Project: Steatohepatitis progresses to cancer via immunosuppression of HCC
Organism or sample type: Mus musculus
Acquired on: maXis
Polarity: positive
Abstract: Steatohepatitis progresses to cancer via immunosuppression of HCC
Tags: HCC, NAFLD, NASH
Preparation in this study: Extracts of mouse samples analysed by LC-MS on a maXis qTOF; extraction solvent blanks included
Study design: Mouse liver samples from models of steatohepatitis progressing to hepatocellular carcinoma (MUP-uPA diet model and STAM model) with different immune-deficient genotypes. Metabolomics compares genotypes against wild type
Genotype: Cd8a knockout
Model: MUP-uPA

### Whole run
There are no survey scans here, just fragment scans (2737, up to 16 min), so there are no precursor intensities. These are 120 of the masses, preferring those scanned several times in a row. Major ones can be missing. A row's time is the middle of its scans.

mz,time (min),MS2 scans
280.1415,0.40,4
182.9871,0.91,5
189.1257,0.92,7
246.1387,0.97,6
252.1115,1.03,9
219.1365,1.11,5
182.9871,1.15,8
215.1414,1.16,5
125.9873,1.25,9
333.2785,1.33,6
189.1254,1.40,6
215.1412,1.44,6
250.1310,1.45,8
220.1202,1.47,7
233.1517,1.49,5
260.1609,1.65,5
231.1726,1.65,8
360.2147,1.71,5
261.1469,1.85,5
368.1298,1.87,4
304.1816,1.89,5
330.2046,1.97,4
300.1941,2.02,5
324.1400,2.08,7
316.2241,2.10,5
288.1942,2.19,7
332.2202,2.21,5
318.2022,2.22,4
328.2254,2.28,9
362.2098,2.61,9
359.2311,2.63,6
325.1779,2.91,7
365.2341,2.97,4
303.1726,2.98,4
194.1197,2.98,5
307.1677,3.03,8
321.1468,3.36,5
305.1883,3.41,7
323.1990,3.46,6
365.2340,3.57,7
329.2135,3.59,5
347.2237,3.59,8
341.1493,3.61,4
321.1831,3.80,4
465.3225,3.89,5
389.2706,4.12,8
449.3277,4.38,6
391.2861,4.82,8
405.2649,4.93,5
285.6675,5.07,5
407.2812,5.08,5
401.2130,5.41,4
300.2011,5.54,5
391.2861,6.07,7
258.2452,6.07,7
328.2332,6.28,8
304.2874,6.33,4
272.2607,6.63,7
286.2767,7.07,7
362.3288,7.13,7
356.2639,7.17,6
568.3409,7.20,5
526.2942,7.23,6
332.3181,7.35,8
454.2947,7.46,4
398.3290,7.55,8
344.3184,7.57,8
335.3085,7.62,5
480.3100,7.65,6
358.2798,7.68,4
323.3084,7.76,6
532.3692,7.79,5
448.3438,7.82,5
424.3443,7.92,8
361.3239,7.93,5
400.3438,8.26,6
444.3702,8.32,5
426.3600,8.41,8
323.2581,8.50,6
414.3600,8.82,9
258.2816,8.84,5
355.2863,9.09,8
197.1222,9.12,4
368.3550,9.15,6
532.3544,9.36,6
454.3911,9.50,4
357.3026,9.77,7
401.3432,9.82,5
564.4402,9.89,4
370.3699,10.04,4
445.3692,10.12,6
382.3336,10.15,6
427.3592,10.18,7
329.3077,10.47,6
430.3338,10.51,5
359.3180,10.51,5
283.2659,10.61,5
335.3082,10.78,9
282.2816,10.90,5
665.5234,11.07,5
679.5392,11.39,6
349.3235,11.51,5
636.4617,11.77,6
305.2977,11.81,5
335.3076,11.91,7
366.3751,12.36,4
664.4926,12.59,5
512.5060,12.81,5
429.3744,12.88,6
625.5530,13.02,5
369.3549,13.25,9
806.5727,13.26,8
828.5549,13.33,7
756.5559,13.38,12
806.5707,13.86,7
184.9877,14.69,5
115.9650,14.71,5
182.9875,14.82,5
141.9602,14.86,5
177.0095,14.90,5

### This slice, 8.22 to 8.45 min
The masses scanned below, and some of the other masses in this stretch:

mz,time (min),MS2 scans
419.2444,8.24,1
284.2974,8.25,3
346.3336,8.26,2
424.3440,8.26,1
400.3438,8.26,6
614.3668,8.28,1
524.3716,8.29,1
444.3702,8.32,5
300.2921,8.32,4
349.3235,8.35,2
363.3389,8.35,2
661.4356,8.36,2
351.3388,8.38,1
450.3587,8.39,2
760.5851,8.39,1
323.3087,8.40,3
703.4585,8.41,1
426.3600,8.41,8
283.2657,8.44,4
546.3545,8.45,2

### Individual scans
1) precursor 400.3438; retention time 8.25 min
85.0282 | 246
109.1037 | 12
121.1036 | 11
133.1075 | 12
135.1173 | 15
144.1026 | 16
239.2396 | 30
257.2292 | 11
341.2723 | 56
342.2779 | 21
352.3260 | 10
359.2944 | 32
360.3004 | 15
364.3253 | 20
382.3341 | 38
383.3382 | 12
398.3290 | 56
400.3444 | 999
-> Level 3: CAR 16:0 | C23H45NO4 | [M+H]+.

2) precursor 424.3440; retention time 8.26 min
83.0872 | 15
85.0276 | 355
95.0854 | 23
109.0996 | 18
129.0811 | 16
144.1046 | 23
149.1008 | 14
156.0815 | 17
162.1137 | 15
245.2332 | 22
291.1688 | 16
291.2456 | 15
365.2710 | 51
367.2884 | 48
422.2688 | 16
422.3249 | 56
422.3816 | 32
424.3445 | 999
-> [M+H]+ of CAR 18:2, C25H45NO4 (rule-based lipid annotation). Double-bond position and branching are not determined.

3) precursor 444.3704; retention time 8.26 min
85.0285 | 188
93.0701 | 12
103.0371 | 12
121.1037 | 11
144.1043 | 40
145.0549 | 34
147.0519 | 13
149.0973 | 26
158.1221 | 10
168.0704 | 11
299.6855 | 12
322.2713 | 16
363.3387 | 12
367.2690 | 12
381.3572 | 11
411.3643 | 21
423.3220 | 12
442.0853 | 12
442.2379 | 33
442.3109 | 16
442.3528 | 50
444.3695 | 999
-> Level 3: CAR 18:0;O | C25H49NO5 | [M+H]+. The places of the oxygens and of any double bond are not determined.

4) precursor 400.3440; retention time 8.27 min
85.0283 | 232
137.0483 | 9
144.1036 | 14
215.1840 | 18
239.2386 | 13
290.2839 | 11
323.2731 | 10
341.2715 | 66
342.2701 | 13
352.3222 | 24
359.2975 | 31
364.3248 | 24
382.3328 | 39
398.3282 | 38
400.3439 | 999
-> CAR 16:0, C23H45NO4, [M+H]+; acylcarnitine by its class-specific fragments. Branching and the place of the chain on the backbone are not determined.

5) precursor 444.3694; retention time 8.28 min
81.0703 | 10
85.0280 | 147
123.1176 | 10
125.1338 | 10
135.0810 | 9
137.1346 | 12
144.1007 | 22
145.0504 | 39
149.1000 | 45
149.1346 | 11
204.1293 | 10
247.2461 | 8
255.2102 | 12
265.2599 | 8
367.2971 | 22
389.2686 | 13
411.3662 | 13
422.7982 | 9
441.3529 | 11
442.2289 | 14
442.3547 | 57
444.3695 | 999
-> Ion formula probably C25H50NO5+. Confidence 0.88.

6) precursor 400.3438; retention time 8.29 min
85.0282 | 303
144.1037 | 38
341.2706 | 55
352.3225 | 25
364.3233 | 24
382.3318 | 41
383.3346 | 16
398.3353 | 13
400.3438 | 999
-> Lipid: CAR 16:0 (C23H45NO4, [M+H]+).

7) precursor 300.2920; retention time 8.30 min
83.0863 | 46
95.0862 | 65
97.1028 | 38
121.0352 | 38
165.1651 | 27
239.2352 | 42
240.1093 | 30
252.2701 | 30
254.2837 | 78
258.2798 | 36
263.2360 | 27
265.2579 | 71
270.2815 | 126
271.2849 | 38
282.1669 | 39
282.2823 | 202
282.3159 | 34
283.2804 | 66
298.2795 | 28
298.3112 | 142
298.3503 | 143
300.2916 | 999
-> Ion formula probably C18H38NO2+.

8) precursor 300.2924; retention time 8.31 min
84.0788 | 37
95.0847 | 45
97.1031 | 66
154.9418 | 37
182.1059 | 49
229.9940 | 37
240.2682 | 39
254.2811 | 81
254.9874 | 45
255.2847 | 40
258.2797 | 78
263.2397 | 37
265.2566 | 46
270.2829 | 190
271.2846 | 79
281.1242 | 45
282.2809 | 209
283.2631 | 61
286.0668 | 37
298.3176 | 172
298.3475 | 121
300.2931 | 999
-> Ion formula probably C18H38NO2+.

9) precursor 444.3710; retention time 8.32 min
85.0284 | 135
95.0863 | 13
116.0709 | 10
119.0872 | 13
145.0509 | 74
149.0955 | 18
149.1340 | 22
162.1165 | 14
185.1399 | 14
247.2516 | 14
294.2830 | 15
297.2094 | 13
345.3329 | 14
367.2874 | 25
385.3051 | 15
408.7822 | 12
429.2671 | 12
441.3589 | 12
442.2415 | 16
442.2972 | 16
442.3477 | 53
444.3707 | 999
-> Tentatively the lipid CAR 18:0;O (C25H49NO5, [M+H]+). Confidence 0.58.

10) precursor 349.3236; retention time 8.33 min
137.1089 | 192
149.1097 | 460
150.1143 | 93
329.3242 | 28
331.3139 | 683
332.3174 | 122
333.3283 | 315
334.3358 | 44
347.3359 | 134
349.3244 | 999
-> Level 4: C22H40N2O | [M+H]+.

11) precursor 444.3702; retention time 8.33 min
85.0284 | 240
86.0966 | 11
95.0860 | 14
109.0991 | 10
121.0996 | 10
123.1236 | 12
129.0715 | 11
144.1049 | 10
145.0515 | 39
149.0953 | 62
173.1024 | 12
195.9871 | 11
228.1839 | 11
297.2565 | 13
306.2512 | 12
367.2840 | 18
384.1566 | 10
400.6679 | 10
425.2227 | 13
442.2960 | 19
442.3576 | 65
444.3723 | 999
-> Fragments are those of a acylcarnitine. Mass fits CAR 18:0;O, C25H49NO5, as [M+H]+.

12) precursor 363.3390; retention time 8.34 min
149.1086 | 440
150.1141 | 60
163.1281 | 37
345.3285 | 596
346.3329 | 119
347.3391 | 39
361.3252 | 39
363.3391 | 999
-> Ion formula C23H43N2O+; adduct and structure open. Confidence 1.00.

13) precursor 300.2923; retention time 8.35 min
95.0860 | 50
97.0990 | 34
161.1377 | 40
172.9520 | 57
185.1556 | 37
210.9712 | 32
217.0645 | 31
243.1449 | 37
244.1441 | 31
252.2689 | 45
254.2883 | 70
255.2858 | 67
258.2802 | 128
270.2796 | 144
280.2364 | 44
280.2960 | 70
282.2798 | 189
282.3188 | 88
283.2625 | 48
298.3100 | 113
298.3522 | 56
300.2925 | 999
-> Ion formula C18H38NO2+; adduct and structure open.

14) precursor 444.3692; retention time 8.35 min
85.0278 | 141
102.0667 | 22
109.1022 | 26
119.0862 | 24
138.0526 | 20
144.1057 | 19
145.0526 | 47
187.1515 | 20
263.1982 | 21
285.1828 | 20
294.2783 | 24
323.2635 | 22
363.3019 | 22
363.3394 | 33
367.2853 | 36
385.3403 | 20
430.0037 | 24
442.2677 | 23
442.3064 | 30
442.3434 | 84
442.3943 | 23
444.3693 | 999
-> Ion formula probably C25H50NO5+. This scan alone may not settle the call.

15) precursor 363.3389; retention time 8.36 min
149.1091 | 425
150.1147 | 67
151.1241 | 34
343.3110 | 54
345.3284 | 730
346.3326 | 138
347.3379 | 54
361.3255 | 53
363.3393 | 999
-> Ion formula C23H43N2O+; adduct and structure open. Confidence 0.99.

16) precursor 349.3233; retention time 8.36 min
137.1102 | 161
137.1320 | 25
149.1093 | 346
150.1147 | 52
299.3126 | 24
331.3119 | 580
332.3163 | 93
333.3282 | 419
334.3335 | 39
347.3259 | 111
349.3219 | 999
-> Ion C22H41N2O+; neutral C22H40N2O, RDBE 4; structure open.

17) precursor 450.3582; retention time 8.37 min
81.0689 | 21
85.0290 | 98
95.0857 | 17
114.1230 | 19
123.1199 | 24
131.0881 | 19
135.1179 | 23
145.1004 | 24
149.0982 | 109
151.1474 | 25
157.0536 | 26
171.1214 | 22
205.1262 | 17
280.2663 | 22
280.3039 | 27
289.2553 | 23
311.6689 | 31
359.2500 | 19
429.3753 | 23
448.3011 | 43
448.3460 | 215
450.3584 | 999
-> Ion formula probably C27H48NO4+. Another ion of the same compound would help confirm this. Confidence 0.69.

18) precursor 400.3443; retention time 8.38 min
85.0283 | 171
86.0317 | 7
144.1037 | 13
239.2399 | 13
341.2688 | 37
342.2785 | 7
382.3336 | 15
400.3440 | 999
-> Lipid: CAR 16:0 (C23H45NO4, [M+H]+).

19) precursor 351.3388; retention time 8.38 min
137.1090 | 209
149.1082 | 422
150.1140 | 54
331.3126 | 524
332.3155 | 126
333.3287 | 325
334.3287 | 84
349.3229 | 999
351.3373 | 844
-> Ion formula probably C22H43N2O+.

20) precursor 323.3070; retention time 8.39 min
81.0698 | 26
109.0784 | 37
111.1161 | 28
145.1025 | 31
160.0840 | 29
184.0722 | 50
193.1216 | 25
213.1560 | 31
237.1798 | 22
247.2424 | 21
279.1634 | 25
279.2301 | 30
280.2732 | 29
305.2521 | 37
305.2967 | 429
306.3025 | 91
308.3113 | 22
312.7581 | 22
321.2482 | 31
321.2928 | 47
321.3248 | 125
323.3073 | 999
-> Ion formula probably C20H39N2O+. Confidence 0.57.
Structure candidates for C20H38N2O [M+H]+, most likely first: 17-(4,5-dihydro-1H-imidazol-2-yl)heptadec-9-en-7-ol, CCCCCCC(O)CC=CCCCCCCCC1=NCCN1 (0.15); 1-[2-[(E)-pentadec-8-enyl]-1,2-dihydroimidazol-3-yl]ethanol, CCCCCCC=CCCCCCCCC1NC=CN1C(C)O (0.06); 1-[2-[(E)-pentadec-5-enyl]-1,2-dihydroimidazol-3-yl]ethanol, CCCCCCCCCC=CCCCCC1NC=CN1C(C)O (0.05); 1-[2-[(E)-pentadec-9-enyl]-1,2-dihydroimidazol-3-yl]ethanol, CCCCCC=CCCCCCCCCC1NC=CN1C(C)O (0.05); CCCC=CCCCCCCCCCCC1NC=CN1C(C)O (0.05); none of these (0.64)

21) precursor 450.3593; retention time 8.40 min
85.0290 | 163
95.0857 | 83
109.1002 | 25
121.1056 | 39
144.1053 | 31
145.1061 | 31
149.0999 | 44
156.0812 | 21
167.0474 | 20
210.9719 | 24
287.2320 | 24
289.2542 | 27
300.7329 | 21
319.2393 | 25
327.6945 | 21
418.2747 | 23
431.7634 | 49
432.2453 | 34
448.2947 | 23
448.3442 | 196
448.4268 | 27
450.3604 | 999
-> Ion formula probably C27H48NO4+.

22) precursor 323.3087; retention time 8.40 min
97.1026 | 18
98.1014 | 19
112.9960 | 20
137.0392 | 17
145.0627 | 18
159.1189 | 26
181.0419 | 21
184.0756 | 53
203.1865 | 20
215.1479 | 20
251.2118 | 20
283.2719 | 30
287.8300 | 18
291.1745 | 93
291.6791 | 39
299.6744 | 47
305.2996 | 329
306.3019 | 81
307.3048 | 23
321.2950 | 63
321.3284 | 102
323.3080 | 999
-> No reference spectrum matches. No confident formula. Losses from the precursor: H2O to 305.2996. By mass alone: 97.1026 C7H13+.

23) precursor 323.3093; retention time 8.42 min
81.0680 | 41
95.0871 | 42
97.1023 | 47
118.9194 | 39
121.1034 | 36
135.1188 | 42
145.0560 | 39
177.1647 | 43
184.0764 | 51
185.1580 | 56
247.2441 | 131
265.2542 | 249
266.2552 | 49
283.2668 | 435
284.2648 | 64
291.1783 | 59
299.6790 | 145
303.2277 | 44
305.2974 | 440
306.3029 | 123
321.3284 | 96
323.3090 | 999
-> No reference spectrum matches. No confident formula. Losses from the precursor: H2O to 305.2974. By mass alone: 135.1188 C10H15+, 121.1034 C9H13+, 97.1023 C7H13+, 95.0871 C7H11+.

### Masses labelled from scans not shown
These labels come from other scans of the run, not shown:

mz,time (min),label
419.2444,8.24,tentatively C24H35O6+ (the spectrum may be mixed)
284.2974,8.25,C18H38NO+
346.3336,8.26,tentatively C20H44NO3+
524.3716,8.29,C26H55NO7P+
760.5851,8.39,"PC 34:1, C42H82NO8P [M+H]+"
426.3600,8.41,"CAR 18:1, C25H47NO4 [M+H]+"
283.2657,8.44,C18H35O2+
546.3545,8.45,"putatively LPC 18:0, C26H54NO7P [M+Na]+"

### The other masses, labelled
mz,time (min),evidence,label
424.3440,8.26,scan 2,"CAR 18:2, C25H45NO4 [M+H]+"
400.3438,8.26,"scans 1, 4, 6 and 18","CAR 16:0, C23H45NO4 [M+H]+"
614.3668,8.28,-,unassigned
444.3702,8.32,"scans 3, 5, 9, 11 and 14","CAR 18:0;O, C25H49NO5 [M+H]+"
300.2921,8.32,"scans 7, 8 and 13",tentatively C18H38NO2+
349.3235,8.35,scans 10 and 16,probably C22H40N2O [M+H]+
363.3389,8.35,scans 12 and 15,C23H43N2O+
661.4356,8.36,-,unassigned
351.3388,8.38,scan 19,tentatively C22H43N2O+
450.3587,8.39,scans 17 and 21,tentatively C27H48NO4+
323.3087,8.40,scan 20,tentatively C20H39N2O+
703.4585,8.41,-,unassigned